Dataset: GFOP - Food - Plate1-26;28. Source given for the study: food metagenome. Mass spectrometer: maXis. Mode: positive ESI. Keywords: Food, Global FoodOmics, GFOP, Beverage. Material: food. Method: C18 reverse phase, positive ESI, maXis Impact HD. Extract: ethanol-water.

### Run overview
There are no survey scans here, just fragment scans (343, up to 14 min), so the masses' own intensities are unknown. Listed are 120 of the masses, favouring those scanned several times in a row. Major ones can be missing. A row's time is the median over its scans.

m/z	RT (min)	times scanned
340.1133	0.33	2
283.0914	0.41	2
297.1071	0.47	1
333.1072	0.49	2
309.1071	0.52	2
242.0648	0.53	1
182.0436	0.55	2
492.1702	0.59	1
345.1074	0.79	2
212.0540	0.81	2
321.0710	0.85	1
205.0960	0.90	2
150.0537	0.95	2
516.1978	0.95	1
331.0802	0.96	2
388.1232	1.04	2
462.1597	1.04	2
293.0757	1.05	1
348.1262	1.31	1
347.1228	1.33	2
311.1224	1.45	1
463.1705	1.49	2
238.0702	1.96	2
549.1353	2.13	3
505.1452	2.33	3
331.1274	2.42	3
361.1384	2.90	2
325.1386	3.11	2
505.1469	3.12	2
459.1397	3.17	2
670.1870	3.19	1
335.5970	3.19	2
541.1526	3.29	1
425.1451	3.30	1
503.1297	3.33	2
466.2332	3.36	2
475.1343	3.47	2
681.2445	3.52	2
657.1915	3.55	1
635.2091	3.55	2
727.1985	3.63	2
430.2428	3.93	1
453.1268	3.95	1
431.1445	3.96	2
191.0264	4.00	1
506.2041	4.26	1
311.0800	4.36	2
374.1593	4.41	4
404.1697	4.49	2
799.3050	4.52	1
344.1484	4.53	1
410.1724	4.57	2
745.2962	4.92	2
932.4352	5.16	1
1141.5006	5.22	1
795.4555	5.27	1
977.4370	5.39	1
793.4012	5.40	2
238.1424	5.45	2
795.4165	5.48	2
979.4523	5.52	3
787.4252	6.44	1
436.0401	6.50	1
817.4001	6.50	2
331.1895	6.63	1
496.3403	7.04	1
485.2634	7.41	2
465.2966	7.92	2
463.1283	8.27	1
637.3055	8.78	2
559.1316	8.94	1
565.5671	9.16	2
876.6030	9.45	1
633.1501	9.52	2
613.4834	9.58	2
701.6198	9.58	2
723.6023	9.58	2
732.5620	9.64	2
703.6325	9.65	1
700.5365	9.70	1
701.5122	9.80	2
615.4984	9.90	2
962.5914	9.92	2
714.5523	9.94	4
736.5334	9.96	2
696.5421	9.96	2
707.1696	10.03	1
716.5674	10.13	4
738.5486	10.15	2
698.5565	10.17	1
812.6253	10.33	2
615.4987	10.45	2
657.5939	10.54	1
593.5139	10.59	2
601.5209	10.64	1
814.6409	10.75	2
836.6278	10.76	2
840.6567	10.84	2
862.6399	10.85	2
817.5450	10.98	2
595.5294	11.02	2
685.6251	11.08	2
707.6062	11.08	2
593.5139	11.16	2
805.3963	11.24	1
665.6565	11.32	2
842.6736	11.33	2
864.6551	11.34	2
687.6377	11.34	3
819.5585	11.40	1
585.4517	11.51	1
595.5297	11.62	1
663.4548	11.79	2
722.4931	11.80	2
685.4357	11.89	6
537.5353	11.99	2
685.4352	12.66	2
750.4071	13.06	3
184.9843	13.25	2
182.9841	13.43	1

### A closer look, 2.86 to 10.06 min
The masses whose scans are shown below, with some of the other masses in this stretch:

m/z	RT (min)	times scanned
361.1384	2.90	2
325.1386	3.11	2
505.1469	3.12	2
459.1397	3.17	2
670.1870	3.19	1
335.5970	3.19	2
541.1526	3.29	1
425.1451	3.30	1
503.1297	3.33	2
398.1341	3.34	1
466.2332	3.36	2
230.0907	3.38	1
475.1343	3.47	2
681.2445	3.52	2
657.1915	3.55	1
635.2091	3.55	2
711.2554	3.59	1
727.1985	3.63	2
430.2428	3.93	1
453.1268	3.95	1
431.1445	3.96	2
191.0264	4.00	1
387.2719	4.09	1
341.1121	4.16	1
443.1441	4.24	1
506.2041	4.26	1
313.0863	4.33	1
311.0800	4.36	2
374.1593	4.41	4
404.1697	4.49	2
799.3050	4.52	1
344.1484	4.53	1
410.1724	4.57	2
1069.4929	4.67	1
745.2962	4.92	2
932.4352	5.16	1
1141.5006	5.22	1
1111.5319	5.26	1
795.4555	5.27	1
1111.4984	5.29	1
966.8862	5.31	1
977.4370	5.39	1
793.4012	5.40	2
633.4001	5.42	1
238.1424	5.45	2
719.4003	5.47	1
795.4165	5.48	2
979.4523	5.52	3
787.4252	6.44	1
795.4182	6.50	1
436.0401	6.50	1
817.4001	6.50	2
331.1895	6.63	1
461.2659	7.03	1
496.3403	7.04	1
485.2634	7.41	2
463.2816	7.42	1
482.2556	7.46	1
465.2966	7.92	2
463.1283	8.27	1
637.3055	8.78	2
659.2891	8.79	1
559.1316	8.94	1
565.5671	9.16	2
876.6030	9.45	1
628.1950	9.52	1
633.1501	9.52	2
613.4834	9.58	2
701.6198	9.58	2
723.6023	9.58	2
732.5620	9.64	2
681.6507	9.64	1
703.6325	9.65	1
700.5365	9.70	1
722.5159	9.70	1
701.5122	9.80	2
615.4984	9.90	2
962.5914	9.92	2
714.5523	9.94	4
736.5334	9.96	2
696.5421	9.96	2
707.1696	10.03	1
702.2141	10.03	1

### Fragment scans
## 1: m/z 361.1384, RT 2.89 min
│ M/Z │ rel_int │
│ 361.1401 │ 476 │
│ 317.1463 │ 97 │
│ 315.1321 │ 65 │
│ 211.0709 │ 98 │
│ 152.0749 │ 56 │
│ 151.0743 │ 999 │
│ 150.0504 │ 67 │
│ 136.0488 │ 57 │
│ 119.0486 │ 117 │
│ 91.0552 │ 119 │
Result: Likely formula C18H20N2O6 ([M+H]+, ion C18H21N2O6+). Likely class: Phenols.
Ranked candidates for C18H20N2O6 [M+H]+: betaxanthin, COc1cc(CCNC=CC2=CC(C(=O)O)=NC(C(=O)O)C2)ccc1O, p=0.48 | other, p=0.52
Peak assignments: 91.0552 C7H7+ | 119.0486 C8H7O+ | 151.0743 C9H11O2+ | 211.0709 C9H11N2O4+ | 315.1321 C17H19N2O4+ | 317.1463 C17H21N2O4+ | 361.1401 C18H21N2O6+ (precursor)

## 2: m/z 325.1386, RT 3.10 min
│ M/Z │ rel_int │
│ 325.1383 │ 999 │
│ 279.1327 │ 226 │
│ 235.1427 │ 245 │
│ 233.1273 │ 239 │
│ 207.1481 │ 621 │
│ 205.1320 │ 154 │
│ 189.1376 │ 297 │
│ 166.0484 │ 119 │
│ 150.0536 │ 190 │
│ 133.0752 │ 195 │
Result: Likely formula C15H20N2O6 ([M+H]+, ion C15H21N2O6+). Likely class: Carboxylic acids and derivatives.
Ranked candidates for C15H20N2O6 [M+H]+: CCC(C)C(N=CC=C1C=C(C(=O)O)NC(C(=O)O)C1)C(=O)O, p=0.39 | CC(C)CC(N=CC=C1C=C(C(=O)O)NC(C(=O)O)C1)C(=O)O, p=0.09 | other, p=0.52
Peak assignments: 133.0752 C8H9N2+ | 150.0536 C8H8NO2+ | 166.0484 C8H8NO3+ | 189.1376 C12H17N2+ | 205.1320 C12H17N2O+ | 207.1481 C12H19N2O+ | 233.1273 C13H17N2O2+ | 235.1427 C13H19N2O2+ | 279.1327 C14H19N2O4+ | 325.1383 C15H21N2O6+ (precursor)

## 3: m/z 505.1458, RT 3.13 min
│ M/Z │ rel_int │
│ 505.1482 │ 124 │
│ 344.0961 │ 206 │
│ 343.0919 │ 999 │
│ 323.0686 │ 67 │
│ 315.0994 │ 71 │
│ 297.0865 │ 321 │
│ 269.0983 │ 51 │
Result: Likely formula C23H24N2O11 ([M+H]+, ion C23H25N2O11+).
Ranked candidates for C23H24N2O11 [M+H]+: O=C(O)c1cc(C=CN2CCc3cc(OC4OC(CO)C(O)C(O)C4O)c(O)cc32)cc(C(=O)O)n1, p=0.11 | O=C(O)c1cc(C=CN2c3cc(O)c(OC4OC(CO)C(O)C(O)C4O)cc3CC2C(=O)O)ccn1, p=0.10 | other, p=0.79
Peak assignments: 343.0919 C17H15N2O6+

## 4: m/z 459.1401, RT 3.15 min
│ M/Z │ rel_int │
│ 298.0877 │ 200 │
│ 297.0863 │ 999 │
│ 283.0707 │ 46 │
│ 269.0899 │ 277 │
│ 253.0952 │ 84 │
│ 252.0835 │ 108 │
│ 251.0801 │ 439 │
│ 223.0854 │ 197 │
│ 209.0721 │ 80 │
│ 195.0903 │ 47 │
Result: Likely formula C22H22N2O9 ([M+H]+, ion C22H23N2O9+).
Ranked candidates for C22H22N2O9 [M+H]+: O=C(O)c1cc(C=Cn2ccc3cc(OC4OC(CO)C(O)C(O)C4O)c(O)cc32)ccn1, p=0.35 | other, p=0.65
Peak assignments: 195.0903 C13H11N2+ | 223.0854 C14H11N2O+ | 251.0801 C15H11N2O2+ | 253.0952 C15H13N2O2+ | 269.0899 C15H13N2O3+ | 283.0707 C15H11N2O4+ | 297.0863 C16H13N2O4+

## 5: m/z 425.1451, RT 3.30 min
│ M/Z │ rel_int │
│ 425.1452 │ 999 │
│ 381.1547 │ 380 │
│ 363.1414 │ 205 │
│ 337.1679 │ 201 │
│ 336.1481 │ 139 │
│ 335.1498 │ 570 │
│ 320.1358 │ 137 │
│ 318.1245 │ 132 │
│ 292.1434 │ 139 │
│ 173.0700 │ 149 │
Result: Best ion formula, uncertain: C20H25O10+. This ion alone may not settle the call.

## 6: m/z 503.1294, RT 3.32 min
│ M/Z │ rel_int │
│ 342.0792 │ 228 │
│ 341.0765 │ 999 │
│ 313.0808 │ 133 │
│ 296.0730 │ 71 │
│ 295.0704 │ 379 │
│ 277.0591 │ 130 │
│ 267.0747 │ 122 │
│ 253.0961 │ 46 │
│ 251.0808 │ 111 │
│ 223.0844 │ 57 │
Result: Likely formula C23H22N2O11 ([M+H]+, ion C23H23N2O11+).
Ranked candidates for C23H22N2O11 [M+H]+: O=C(O)c1cc(C=Cn2ccc3cc(OC4OC(CO)C(O)C(O)C4O)c(O)cc32)cc(C(=O)O)n1, p=0.44 | other, p=0.56
Peak assignments: 223.0844 C14H11N2O+ | 251.0808 C15H11N2O2+ | 253.0961 C15H13N2O2+ | 267.0747 C15H11N2O3+ | 277.0591 C16H9N2O3+ | 295.0704 C16H11N2O4+ | 341.0765 C17H13N2O6+

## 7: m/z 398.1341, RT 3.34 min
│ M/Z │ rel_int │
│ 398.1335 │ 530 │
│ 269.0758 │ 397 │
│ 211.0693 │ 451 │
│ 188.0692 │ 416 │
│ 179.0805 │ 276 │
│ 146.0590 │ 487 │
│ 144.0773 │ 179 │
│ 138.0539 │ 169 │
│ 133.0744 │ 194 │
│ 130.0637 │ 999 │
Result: Best ion formula, uncertain: C20H20N3O6+.
Ranked candidates for C20H19N3O6 [M+H]+: O=C(O)C1=NC(C(=O)O)CC(C=CNC(Cc2c[nH]c3ccccc23)C(=O)O)=C1, p=0.22 | O=C(O)C1=CC(=CC=NC(Cc2c[nH]c3ccccc23)C(=O)O)CC(C(=O)O)N1, p=0.16 | other, p=0.62
Peak assignments: 130.0637 C9H8N+ | 133.0744 C8H9N2+ | 138.0539 C7H8NO2+ | 146.0590 C9H8NO+ | 179.0805 C9H11N2O2+ | 188.0692 C11H10NO2+ | 211.0693 C9H11N2O4+ | 269.0758 C11H13N2O6+ | 398.1335 C20H20N3O6+ (precursor)

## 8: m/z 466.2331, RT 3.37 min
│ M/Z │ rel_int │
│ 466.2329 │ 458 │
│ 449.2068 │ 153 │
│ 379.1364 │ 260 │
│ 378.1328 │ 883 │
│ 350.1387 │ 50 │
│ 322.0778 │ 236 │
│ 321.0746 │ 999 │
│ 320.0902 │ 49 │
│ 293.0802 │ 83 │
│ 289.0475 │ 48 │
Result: Likely formula C26H31N3O5 ([M+H]+, ion C26H32N3O5+).
Ranked candidates for C26H31N3O5 [M+H]+: COc1cc2ccc1Oc1cc(ccc1O)C=CC(=O)NCCCCNCCCNC(=O)C=C2, p=0.18 | COc1cc2ccc1C=CC(=O)NCCCCNCCCNC(=O)C=Cc1ccc(O)c(c1)O2, p=0.16 | other, p=0.66
Peak assignments: 293.0802 C18H13O4+ | 320.0902 C19H14NO4+ | 321.0746 C19H13O5+ | 378.1328 C22H20NO5+ | 449.2068 C26H29N2O5+ | 466.2329 C26H32N3O5+ (precursor)

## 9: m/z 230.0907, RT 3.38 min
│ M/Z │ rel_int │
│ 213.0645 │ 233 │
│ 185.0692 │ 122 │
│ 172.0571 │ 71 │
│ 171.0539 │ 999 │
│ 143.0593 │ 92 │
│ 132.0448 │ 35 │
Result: Best formula C12H11N3O2 as [M+H]+; not identified further.
Peak assignments: 143.0593 C9H7N2+ | 171.0539 C10H7N2O+ | 185.0692 C11H9N2O+ | 213.0645 C12H9N2O2+

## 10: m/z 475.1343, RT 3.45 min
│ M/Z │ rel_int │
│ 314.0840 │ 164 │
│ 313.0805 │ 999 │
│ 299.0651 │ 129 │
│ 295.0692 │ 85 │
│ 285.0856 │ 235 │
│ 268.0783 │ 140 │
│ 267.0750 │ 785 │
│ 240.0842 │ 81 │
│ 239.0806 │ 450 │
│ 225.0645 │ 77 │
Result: Likely formula C22H22N2O10 ([M+H]+, ion C22H23N2O10+).
Ranked candidates for C22H22N2O10 [M+H]+: O=C(O)c1cc(C=Cn2ccc3c(O)c(OC4OC(CO)C(O)C(O)C4O)c(O)cc32)ccn1 (in silico), p=0.12 | O=C(O)c1cc(C=Cn2ccc3cc(OC4OC(CO)C(O)C(O)C4O)c(O)c(O)c32)ccn1 (in silico), p=0.03 | other, p=0.85
Peak assignments: 225.0645 C13H9N2O2+ | 239.0806 C14H11N2O2+ | 267.0750 C15H11N2O3+ | 285.0856 C15H13N2O4+ | 295.0692 C16H11N2O4+ | 299.0651 C15H11N2O5+ | 313.0805 C16H13N2O5+

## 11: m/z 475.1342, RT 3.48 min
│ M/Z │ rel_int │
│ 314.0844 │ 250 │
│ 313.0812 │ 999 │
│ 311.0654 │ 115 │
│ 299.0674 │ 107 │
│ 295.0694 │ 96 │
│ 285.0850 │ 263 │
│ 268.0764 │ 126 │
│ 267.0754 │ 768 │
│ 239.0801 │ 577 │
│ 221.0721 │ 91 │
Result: Likely formula C22H22N2O10 ([M+H]+, ion C22H23N2O10+).
Ranked candidates for C22H22N2O10 [M+H]+: O=C(O)c1cc(C=Cn2ccc3c(O)c(OC4OC(CO)C(O)C(O)C4O)c(O)cc32)ccn1 (in silico), p=0.12 | O=C(O)c1cc(C=Cn2ccc3cc(OC4OC(CO)C(O)C(O)C4O)c(O)c(O)c32)ccn1 (in silico), p=0.03 | other, p=0.85
Peak assignments: 239.0801 C14H11N2O2+ | 267.0754 C15H11N2O3+ | 285.0850 C15H13N2O4+ | 295.0694 C16H11N2O4+ | 313.0812 C16H13N2O5+

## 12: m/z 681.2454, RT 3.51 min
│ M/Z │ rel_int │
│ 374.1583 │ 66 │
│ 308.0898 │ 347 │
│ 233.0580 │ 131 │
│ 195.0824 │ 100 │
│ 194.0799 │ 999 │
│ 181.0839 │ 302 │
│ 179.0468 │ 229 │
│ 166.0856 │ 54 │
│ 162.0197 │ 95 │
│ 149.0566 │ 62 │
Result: No annotation.

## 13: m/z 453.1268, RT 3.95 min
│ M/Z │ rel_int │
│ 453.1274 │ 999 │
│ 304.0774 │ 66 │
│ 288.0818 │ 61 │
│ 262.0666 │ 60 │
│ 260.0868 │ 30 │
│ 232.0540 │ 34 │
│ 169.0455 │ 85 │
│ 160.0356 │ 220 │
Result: Formula candidates: C16H26N2O11P+, score 0.14.

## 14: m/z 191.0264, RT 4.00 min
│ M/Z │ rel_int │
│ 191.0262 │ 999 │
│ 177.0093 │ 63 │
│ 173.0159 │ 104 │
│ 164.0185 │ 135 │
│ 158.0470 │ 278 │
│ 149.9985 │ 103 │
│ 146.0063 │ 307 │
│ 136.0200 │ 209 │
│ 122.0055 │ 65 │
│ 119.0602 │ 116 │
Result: Best ion formula, uncertain: C9H7N2OS+.
Peak assignments: 119.0602 C7H7N2+ | 122.0055 C6H4NS+ | 136.0200 C7H6NS+ | 149.9985 C7H4NOS+ | 173.0159 C9H5N2S+ | 177.0093 C8H5N2OS+ | 191.0262 C9H7N2OS+ (precursor)

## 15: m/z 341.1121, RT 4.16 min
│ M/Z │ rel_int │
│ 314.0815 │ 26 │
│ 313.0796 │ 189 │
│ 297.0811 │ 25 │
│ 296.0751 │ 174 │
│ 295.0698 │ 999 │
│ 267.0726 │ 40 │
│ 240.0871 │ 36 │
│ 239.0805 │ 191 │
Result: Likely formula C18H16N2O5 ([M+H]+, ion C18H17N2O5+).
Peak assignments: 239.0805 C14H11N2O2+ | 295.0698 C16H11N2O4+ | 313.0796 C16H13N2O5+

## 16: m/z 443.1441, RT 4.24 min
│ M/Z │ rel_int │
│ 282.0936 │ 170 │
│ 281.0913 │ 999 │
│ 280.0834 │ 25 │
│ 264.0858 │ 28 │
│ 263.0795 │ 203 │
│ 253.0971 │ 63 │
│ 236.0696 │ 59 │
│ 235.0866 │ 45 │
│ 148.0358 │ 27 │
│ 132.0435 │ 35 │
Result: Likely formula C22H22N2O8 ([M+H]+, ion C22H23N2O8+).
Peak assignments: 235.0866 C15H11N2O+ | 236.0696 C15H10NO2+ | 263.0795 C16H11N2O2+ | 281.0913 C16H13N2O3+

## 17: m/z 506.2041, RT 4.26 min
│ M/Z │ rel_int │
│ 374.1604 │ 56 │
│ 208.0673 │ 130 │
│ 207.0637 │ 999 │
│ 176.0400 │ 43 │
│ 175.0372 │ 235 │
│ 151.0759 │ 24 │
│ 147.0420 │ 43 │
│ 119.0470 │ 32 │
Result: Ion formula C25H32NO10+; adduct and structure open.
Peak assignments: 147.0420 C9H7O2+ | 175.0372 C10H7O3+ | 207.0637 C11H11O4+ | 374.1604 C20H24NO6+

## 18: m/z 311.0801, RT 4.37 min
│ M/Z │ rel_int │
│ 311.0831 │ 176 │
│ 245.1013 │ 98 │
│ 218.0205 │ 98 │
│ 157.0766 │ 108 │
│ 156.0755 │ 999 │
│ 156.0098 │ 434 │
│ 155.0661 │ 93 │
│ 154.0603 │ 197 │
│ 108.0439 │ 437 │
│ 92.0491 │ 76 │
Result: Likely Sulfadimethoxine, COc1cc(NS(=O)(=O)c2ccc(N)cc2)nc(OC)n1 (C12H14N4O4S, [M+H]+). Likely class: Benzene and substituted derivatives.
Ranked candidates for C12H14N4O4S [M+H]+: Sulfadimethoxine, COc1cc(NS(=O)(=O)c2ccc(N)cc2)nc(OC)n1, p=0.78 | sulphamoprine, COc1cc(OC)nc(NS(=O)(=O)c2ccc(N)cc2)n1, p=0.09 | Sulfadoxine, COc1ncnc(NS(=O)(=O)c2ccc(N)cc2)c1OC, p=0.05 | other, p=0.08
Peak assignments: 92.0491 C6H6N+ | 108.0439 C6H6NO+ | 154.0603 C6H8N3O2+ | 156.0098 C6H6NO2S+ | 156.0755 C6H10N3O2+ | 218.0205 C6H8N3O4S+ | 245.1013 C12H13N4O2+

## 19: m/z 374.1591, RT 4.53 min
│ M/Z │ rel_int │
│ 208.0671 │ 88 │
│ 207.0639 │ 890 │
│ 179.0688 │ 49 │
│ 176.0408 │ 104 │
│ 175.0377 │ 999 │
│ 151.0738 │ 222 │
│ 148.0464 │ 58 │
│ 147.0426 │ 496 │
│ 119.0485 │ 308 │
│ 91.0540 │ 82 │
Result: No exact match. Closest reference: n-feruloyl-3-methoxytyramine, COc1cc(C=CC(O)=NCCc2ccc(O)c(OC)c2)ccc1O ([M+H]+ 344.1492), shifted by +30.0106 (+CH2O). So [M+H]+ of C20H23NO6. The scaffold is a hypothesis.
Peak assignments: 119.0485 C8H7O+ | 147.0426 C9H7O2+ | 151.0738 C9H11O2+ | 175.0377 C10H7O3+ | 179.0688 C10H11O3+ | 207.0639 C11H11O4+

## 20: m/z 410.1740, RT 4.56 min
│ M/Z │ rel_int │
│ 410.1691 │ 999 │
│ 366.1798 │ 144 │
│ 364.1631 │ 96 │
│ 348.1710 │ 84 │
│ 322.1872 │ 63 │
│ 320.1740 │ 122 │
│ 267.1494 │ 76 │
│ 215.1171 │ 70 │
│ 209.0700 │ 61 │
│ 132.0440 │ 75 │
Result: Formula candidates: C19H28N3O5S+, score 0.17. Precursor loses CO2 to 366.1798.

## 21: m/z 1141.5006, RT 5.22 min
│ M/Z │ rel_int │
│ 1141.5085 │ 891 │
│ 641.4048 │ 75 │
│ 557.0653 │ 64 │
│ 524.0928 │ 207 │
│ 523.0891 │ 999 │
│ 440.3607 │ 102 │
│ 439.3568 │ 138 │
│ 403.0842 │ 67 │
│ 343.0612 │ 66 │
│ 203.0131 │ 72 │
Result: Best ion formula, uncertain: C53H82NaO25+. Some main peaks are unassigned, so the spectrum may be mixed.

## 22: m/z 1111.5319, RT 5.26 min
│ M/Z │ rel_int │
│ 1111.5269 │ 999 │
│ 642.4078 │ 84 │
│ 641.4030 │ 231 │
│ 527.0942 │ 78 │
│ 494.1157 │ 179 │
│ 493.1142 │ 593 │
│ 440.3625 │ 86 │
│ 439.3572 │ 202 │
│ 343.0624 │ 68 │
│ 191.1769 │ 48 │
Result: Likely formula C53H84O23 ([M+Na]+, ion C53H84NaO23+).
Ranked candidates for C53H84O23 [M+Na]+: CC1(C)CCC2(C(=O)OC3OC(CO)C(O)C(O)C3O)CCC3(C)C(=CCC4C5(C)CCC(OC6OC(C(=O)O)C(O)C(OC7OC(CO)C(O)C(O)C7O)C6OC6OC(CO)C(O)C6O)C(C)(C)C5CCC43C)C2C1, p=0.14 | CC1(C)CCC2(C(=O)OC3OC(CO)C(O)C(O)C3O)CCC3(C)C(=CCC4C5(C)CCC(OC6OC(C(=O)O)C(O)C(OC7OCC(O)C(O)C7O)C6OC6OC(CO)C(O)C(O)C6O)C(C)(C)C5CCC43C)C2C1, p=0.08 | CC1(C)CCC2(C(=O)OC3OC(CO)C(O)C(O)C3O)CCC3(C)C(=CCC4C5(C)CCC(OC6OC(C(=O)O)C(O)C(O)C6OC6OC(CO)C(O)C(O)C6OC6OCC(O)C(O)C6O)C(C)(C)C5CCC43C)C2C1, p=0.06 | Kalopanax-Saponin F, CC1(C)CCC2(C(=O)OC3OC(CO)C(O)C(O)C3O)CCC3(C)C(=CCC4C5(C)CCC(OC6OC(C(=O)O)C(O)C(OC7OC(CO)C(O)C(O)C7O)C6OC6OCC(O)C(O)C6O)C(C)(C)C5CCC43C)C2C1, p=0.06 | Stipuleanoside r2, CC1(C)CCC2(C(=O)OC3OC(CO)C(O)C(O)C3O)CCC3(C)C(=CCC4C5(C)CCC(OC6OC(C(=O)O)C(OC7OC(CO)C(O)C7O)C(OC7OC(CO)C(O)C(O)C7O)C6O)C(C)(C)C5CCC43C)C2C1, p=0.04 | other, p=0.62
Peak assignments: 439.3572 C30H47O2+ | 1111.5269 C53H84NaO23+ (precursor)

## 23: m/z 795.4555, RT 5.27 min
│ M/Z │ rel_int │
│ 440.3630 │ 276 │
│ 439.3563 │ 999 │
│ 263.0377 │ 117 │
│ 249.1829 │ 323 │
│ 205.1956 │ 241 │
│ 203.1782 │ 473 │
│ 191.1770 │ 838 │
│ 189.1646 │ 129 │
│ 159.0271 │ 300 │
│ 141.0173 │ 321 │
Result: Zingibroside R1, CC1(C)CCC2(C(=O)O)CCC3(C)C(=CCC4C5(C)CCC(OC6OC(C(=O)O)C(O)C(O)C6OC6OC(CO)C(O)C(O)C6O)C(C)(C)C5CCC43C)C2C1 or a close isomer (C42H66O14, [M+H]+). Likely class: Prenol lipids.
Ranked candidates for C42H66O14 [M+H]+: Zingibroside R1, CC1(C)CCC2(C(=O)O)CCC3(C)C(=CCC4C5(C)CCC(OC6OC(C(=O)O)C(O)C(O)C6OC6OC(CO)C(O)C(O)C6O)C(C)(C)C5CCC43C)C2C1, p=0.35 | CC1(C)CCC2(C(=O)O)CCC3(C)C(=CCC4C5(C)CCC(OC6OC(C(=O)O)C(O)C(OC7OC(CO)C(O)C(O)C7O)C6O)C(C)(C)C5CCC43C)C2C1, p=0.10 | Calendulaglycoside E, CC1(C)CCC2(C(=O)O)CCC3(C)C(=CCC4C5(C)CCC(OC6OC(C(=O)O)C(OC7OC(CO)C(O)C(O)C7O)C(O)C6O)C(C)(C)C5CCC43C)C2C1, p=0.08 | CC1CCC2(C(=O)OC3OC(CO)C(O)C(O)C3O)CCC3(C)C(=CCC4C5(C)CCC(OC6OC(C(=O)O)C(O)C(O)C6O)C(C)(C)C5CCC43C)C2C1C, p=0.06 | other, p=0.41
Peak assignments: 141.0173 C6H5O4+ | 159.0271 C6H7O5+ | 191.1770 C14H23+ | 203.1782 C15H23+ | 205.1956 C15H25+ | 249.1829 C16H25O2+ | 263.0377 C9H11O9+ | 439.3563 C30H47O2+

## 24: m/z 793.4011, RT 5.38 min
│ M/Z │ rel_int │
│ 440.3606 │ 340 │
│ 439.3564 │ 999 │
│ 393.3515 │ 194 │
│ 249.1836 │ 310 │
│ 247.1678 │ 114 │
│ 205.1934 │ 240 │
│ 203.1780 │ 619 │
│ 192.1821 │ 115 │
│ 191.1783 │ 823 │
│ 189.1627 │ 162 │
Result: Best ion formula, uncertain: C41H61O15+.
Ranked candidates for C41H60O15 [M+H]+: Betavulgaroside II, CC1(C)CCC2(C(=O)O)CCC3(C)C(=CCC4C5(C)CCC(OC6OC(C(=O)O)C7OC(O)(C(=O)O)C(OCC(=O)O)OC7C6O)C(C)(C)C5CCC43C)C2C1, p=0.41 | other, p=0.59
Peak assignments: 189.1627 C14H21+ | 191.1783 C14H23+ | 203.1780 C15H23+ | 205.1934 C15H25+ | 247.1678 C16H23O2+ | 249.1836 C16H25O2+ | 393.3515 C29H45+ | 439.3564 C30H47O2+

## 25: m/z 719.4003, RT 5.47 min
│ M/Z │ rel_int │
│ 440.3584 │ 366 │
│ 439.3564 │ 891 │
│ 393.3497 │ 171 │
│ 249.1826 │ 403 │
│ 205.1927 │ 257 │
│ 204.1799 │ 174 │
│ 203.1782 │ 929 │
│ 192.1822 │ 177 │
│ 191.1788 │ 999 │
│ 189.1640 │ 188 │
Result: Likely formula C39H58O12 ([M+H]+, ion C39H59O12+).
Peak assignments: 189.1640 C14H21+ | 191.1788 C14H23+ | 203.1782 C15H23+ | 205.1927 C15H25+ | 249.1826 C16H25O2+ | 393.3497 C29H45+ | 439.3564 C30H47O2+

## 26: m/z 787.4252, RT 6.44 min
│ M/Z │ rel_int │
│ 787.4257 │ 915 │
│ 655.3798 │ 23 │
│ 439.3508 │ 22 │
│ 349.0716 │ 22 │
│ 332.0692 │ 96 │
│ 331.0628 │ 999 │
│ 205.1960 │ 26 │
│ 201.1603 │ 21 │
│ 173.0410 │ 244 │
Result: [M+Na]+ of C41H64O13; probably Momordin Ic, CC1(C)CCC2(C(=O)O)CCC3(C)C(=CCC4C5(C)CCC(OC6OC(C(=O)O)C(O)C(OC7OCC(O)C(O)C7O)C6O)C(C)(C)C5CCC43C)C2C1 or a near isomer. Likely class: Prenol lipids.
Ranked candidates for C41H64O13 [M+Na]+: Momordin Ic, CC1(C)CCC2(C(=O)O)CCC3(C)C(=CCC4C5(C)CCC(OC6OC(C(=O)O)C(O)C(OC7OCC(O)C(O)C7O)C6O)C(C)(C)C5CCC43C)C2C1, p=0.48 | Narcissiflorine, CC1(C)CCC2(C(=O)O)CCC3(C)C(=CCC4C5(C)CCC(OC6OC(C(=O)O)C(OC7OC(CO)C(O)C7O)C(O)C6O)C(C)(C)C5CCC43C)C2C1, p=0.26 | other, p=0.26
Peak assignments: 173.0410 C5H10NaO5+ | 787.4257 C41H64NaO13+ (precursor)

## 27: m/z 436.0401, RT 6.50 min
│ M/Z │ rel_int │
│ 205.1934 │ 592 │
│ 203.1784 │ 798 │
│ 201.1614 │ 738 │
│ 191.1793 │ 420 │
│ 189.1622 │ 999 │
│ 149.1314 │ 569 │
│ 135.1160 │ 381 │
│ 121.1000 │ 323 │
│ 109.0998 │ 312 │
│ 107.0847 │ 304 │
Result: Fragments with one fitting formula: 135.1160 C10H15+.

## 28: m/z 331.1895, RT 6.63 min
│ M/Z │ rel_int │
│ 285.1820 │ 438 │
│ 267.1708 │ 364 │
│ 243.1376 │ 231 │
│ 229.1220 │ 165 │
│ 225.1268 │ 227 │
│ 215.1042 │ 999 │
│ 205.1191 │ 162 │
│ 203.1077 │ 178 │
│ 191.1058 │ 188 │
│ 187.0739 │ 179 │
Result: Tentative: carnosol (C20H26O4, [M+H]+), CC(C)c1cc2c(c(O)c1O)C13CCCC(C)(C)C1CC2OC3=O, or a close isomer.
Peak assignments: 187.0739 C12H11O2+ | 191.1058 C12H15O2+ | 205.1191 C13H17O2+ | 215.1042 C14H15O2+ | 225.1268 C16H17O+ | 229.1220 C15H17O2+ | 243.1376 C16H19O2+ | 267.1708 C19H23O+ | 285.1820 C19H25O2+

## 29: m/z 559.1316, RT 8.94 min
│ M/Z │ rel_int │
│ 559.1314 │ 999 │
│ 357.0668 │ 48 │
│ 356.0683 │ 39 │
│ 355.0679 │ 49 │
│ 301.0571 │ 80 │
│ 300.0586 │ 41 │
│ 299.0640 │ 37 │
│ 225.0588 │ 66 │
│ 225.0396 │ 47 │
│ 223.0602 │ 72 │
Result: Reads as siloxane background ion. A better scan would help confirm this.

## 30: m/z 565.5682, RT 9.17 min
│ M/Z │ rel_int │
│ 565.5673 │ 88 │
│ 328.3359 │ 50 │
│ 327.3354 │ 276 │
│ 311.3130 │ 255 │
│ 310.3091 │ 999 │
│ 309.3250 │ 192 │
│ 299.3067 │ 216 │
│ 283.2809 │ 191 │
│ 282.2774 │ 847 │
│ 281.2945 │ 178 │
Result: [M+H]+ of C36H72N2O2; a weak lead is N-[2-(hexadecanoylamino)ethyl]octadecanamide, CCCCCCCCCCCCCCCCCC(=O)NCCNC(=O)CCCCCCCCCCCCCCC or something close to it. Likely class: Fatty Acyls.
Ranked candidates for C36H72N2O2 [M+H]+: N-[2-(hexadecanoylamino)ethyl]octadecanamide, CCCCCCCCCCCCCCCCCC(=O)NCCNC(=O)CCCCCCCCCCCCCCC, p=0.43 | other, p=0.57
Peak assignments: 281.2945 C18H37N2+ | 282.2774 C18H36NO+ | 299.3067 C18H39N2O+ | 309.3250 C20H41N2+ | 310.3091 C20H40NO+ | 327.3354 C20H43N2O+ | 565.5673 C36H73N2O2+ (precursor)

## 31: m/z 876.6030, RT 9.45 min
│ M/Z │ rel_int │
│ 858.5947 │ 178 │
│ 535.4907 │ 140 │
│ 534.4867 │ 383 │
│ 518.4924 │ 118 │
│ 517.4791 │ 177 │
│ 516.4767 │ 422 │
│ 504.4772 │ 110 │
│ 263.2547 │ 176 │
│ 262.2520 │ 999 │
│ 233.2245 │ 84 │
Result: A weak lead: Hex2Cer 34:2;O3, C46H85NO14, [M+H]+.
Peak assignments: 233.2245 C17H29+ | 262.2520 C18H32N+ | 504.4772 C33H62NO2+ | 516.4767 C34H62NO2+ | 518.4924 C34H64NO2+ | 534.4867 C34H64NO3+ | 858.5947 C46H84NO13+

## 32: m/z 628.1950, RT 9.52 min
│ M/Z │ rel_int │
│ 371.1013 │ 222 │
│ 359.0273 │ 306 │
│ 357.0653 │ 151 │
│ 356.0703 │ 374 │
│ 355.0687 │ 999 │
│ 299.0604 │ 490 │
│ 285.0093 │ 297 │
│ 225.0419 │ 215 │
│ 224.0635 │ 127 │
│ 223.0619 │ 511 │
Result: Reads as siloxane background ion.

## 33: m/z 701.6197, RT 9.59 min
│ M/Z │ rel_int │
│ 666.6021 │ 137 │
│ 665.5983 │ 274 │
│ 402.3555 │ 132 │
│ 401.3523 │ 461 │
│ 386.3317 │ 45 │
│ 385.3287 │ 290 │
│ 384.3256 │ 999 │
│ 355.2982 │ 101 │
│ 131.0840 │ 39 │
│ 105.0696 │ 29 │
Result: Best ion formula, uncertain: C44H81N2O4+. Likely class: Fatty Acyls.
Ranked candidates for C44H80N2O4 [M+H]+: CCCCCCC(O)CCCCCCCCCCC(=O)NCc1cccc(CNC(=O)CCCCCCCCCCC(O)CCCCCC)c1, p=0.28 | CCCCCCC(O)CCCCCCCCCCC(=O)NCc1ccc(CNC(=O)CCCCCCCCCCC(O)CCCCCC)cc1, p=0.17 | CCCCCCCC(O)CCCCCCCCCC(=O)NCc1cccc(CNC(=O)CCCCCCCCCC(O)CCCCCCC)c1, p=0.03 | other, p=0.52
Peak assignments: 355.2982 C25H39O+ | 384.3256 C26H42NO+ | 401.3523 C26H45N2O+ | 665.5983 C44H77N2O2+

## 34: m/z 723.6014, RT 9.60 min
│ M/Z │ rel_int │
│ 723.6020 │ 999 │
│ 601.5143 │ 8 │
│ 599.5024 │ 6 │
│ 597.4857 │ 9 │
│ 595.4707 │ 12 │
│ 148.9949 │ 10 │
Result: Best ion formula, uncertain: C46H79N2O4+. A better scan would help confirm this.
Peak assignments: 595.4707 C39H63O4+ | 597.4857 C39H65O4+ | 599.5024 C39H67O4+ | 601.5143 C39H69O4+ | 723.6020 C46H79N2O4+ (precursor)

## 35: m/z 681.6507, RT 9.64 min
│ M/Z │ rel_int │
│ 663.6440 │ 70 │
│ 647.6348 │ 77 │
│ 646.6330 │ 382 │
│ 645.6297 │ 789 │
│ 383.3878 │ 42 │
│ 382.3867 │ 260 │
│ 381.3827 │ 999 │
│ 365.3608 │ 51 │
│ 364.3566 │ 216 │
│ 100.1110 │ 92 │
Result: [M+H]+ of C42H84N2O4; a weak lead is CCCCCCC(O)CCCCCCCCCCC(=O)NCCCCCCNC(=O)CCCCCCCCCCC(O)CCCCCC or something close to it. Likely class: Fatty Acyls.
Peak assignments: 100.1110 C6H14N+ | 364.3566 C24H46NO+ | 381.3827 C24H49N2O+ | 645.6297 C42H81N2O2+

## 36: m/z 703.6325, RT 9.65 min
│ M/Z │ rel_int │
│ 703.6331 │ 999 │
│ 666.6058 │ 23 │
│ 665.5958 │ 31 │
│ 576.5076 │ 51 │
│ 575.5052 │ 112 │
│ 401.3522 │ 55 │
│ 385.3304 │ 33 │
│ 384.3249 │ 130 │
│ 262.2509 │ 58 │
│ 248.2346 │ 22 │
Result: Comes out with scan 35, and together they fit one molecule, C42H84N2O4, as [M+H]+ there and [M+Na]+ here. From this scan alone: [M+H]+ of C44H82N2O4; a weak lead is CCCCCCCCC=CCCCCCCCC(=O)OCC(CN1CCN(C)CC1)OC(=O)CCCCCCCC=CCCCCCCCC or something close to it. A better scan would help confirm this.
Peak assignments: 248.2346 C17H30N+ | 262.2509 C18H32N+ | 384.3249 C26H42NO+ | 401.3522 C26H45N2O+ | 703.6331 C44H83N2O4+ (precursor)

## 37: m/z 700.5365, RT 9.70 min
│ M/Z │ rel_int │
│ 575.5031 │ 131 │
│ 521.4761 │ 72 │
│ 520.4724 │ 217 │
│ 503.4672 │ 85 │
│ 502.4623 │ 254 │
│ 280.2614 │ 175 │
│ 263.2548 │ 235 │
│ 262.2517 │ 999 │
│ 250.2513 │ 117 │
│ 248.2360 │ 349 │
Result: [M+H]+ of HexCer 33:2;O3, C39H73NO9.
Peak assignments: 248.2360 C17H30N+ | 250.2513 C17H32N+ | 262.2517 C18H32N+ | 280.2614 C18H34NO+ | 502.4623 C33H60NO2+ | 520.4724 C33H62NO3+ | 575.5031 C37H67O4+

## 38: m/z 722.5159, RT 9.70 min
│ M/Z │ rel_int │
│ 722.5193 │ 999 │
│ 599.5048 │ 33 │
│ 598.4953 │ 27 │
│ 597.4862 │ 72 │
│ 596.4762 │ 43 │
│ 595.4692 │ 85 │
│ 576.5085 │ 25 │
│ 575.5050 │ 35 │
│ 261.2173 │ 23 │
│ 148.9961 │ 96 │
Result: Comes out with scan 37, and the two masses fit one molecule, C39H73NO9, as [M+H]+ there and [M+Na]+ here. Going by this scan only: Formula candidates: C41H73NO7P+, score 0.09.

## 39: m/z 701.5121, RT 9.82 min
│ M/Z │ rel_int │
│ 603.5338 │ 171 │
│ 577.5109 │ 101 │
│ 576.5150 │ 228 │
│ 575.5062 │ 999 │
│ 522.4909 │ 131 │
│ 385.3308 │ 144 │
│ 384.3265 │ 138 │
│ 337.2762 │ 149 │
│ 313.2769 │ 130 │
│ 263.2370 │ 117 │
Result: Ion formula C39H74O8P+; adduct and structure open.

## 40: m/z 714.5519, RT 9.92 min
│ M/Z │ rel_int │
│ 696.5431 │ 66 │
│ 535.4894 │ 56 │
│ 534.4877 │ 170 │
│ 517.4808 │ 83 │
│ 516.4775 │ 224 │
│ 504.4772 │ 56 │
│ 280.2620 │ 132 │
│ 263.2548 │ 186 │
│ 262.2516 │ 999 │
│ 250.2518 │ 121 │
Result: A weak lead: HexCer 34:2;O3, C40H75NO9, [M+H]+.
Peak assignments: 250.2518 C17H32N+ | 262.2516 C18H32N+ | 280.2620 C18H34NO+ | 504.4772 C33H62NO2+ | 516.4775 C34H62NO2+ | 534.4877 C34H64NO3+ | 696.5431 C40H74NO8+

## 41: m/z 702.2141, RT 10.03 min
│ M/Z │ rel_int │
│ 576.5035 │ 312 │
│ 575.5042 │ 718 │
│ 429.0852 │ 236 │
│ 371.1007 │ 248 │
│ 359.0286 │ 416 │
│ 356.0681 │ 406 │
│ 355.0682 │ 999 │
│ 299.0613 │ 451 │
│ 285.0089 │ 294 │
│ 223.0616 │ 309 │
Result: Reads as siloxane background ion.

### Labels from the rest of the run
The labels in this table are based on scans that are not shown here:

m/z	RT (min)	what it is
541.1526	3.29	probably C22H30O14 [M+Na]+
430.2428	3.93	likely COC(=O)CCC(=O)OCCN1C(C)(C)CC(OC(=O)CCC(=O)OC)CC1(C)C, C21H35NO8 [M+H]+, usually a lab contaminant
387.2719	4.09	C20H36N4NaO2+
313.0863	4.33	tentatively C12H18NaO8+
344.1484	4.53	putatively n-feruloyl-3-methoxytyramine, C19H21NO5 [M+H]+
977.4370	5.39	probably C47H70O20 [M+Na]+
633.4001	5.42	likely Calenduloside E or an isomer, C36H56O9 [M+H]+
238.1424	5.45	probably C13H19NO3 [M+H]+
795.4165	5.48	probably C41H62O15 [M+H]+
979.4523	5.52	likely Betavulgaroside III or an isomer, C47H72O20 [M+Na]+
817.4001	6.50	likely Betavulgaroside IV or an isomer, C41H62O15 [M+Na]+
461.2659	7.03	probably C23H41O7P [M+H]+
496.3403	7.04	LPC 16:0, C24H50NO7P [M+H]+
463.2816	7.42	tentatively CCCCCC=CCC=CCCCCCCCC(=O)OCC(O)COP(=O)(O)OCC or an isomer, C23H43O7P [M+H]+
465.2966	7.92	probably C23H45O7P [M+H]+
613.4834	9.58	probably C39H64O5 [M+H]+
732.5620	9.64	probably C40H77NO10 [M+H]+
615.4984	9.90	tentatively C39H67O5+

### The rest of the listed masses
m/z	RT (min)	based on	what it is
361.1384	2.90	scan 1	probably C18H20N2O6 [M+H]+
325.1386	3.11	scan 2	probably C15H20N2O6 [M+H]+
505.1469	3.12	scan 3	probably C23H24N2O11 [M+H]+
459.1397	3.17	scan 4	probably C22H22N2O9 [M+H]+
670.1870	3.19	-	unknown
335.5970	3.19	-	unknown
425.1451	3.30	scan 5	tentatively C20H25O10+
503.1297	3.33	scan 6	probably C23H22N2O11 [M+H]+
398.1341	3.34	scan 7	tentatively C20H20N3O6+
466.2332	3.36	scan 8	probably C26H31N3O5 [M+H]+
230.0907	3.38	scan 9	probably C12H11N3O2 [M+H]+
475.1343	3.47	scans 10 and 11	probably C22H22N2O10 [M+H]+
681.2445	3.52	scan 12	unknown
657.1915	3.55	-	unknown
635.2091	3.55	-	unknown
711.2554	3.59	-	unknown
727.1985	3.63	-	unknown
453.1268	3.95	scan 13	unknown
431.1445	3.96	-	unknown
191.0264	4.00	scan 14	tentatively C9H7N2OS+
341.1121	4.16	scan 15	probably C18H16N2O5 [M+H]+
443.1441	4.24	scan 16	probably C22H22N2O8 [M+H]+
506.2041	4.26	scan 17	C25H32NO10+
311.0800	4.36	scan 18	likely Sulfadimethoxine, C12H14N4O4S [M+H]+, often an added standard
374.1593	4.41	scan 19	probably C20H23NO6 [M+H]+
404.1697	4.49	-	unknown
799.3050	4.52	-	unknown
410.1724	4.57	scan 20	unknown
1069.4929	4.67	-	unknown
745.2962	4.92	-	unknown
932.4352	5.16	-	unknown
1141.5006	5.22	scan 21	tentatively C53H82NaO25+ (the spectrum may be mixed)
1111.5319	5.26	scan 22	probably C53H84O23 [M+Na]+
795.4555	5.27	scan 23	Zingibroside R1 or an isomer, C42H66O14 [M+H]+
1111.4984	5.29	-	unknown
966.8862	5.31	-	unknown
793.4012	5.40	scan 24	tentatively C41H61O15+
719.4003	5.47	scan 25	probably C39H58O12 [M+H]+
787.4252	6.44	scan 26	likely Momordin Ic or an isomer, C41H64O13 [M+Na]+
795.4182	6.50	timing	probably [M+H]+ of the molecule that gives 817.4001 (likely Betavulgaroside IV or an isomer)
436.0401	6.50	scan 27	unknown
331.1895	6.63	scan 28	tentatively carnosol or an isomer, C20H26O4 [M+H]+
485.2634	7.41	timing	probably [M+Na]+ of the molecule that gives 463.2816 (tentatively CCCCCC=CCC=CCCCCCCCC(=O)OCC(O)COP(=O)(O)OCC or an isomer)
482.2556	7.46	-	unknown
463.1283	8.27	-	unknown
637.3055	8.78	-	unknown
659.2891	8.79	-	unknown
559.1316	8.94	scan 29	probably a siloxane background ion
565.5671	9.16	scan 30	tentatively N-[2-(hexadecanoylamino)ethyl]octadecanamide or an isomer, C36H72N2O2 [M+H]+, usually a lab contaminant
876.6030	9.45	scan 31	tentatively Hex2Cer 34:2;O3, C46H85NO14 [M+H]+
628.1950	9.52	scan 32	probably a siloxane background ion
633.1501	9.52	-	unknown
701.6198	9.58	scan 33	tentatively C44H81N2O4+
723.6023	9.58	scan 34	tentatively C46H79N2O4+
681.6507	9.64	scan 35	tentatively CCCCCCC(O)CCCCCCCCCCC(=O)NCCCCCCNC(=O)CCCCCCCCCCC(O)CCCCCC or an isomer, C42H84N2O4 [M+H]+, usually a lab contaminant
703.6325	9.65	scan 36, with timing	tentatively CCCCCCCCC=CCCCCCCCC(=O)OCC(CN1CCN(C)CC1)OC(=O)CCCCCCCC=CCCCCCCCC or an isomer, C44H82N2O4 [M+H]+, though it may just be [M+Na]+ of the molecule that gives 681.6507 (C42H84N2O4), usually a lab contaminant
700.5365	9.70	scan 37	HexCer 33:2;O3, C39H73NO9 [M+H]+
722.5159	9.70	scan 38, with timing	probably [M+Na]+ of the molecule that gives 700.5365 (HexCer 33:2;O3)
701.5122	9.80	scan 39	probably C39H74O8P+
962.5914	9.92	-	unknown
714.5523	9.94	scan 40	tentatively HexCer 34:2;O3, C40H75NO9 [M+H]+
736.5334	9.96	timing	probably [M+Na]+ of the molecule that gives 714.5523 (tentatively HexCer 34:2;O3)
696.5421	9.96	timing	probably [M+H-H2O]+ of the molecule that gives 714.5523 (tentatively HexCer 34:2;O3)
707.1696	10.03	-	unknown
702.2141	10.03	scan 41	probably a siloxane background ion

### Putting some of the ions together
- At 6.50 min, 2 masses probably come from one molecule, likely Betavulgaroside IV or an isomer (C41H62O15): 817.4001 [M+Na]+ and 795.4182 [M+H]+.
- At 7.42 min, 2 masses probably come from one molecule, tentatively CCCCCC=CCC=CCCCCCCCC(=O)OCC(O)COP(=O)(O)OCC or an isomer (C23H43O7P): 463.2816 [M+H]+ and 485.2634 [M+Na]+.
- At 9.70 min, 2 masses probably come from one molecule, HexCer 33:2;O3 (C39H73NO9): 700.5365 [M+H]+ and 722.5159 [M+Na]+.
- At 9.94 min, 3 masses probably come from one molecule, tentatively HexCer 34:2;O3 (C40H75NO9): 714.5523 [M+H]+, 736.5334 [M+Na]+ and 696.5421 [M+H-H2O]+.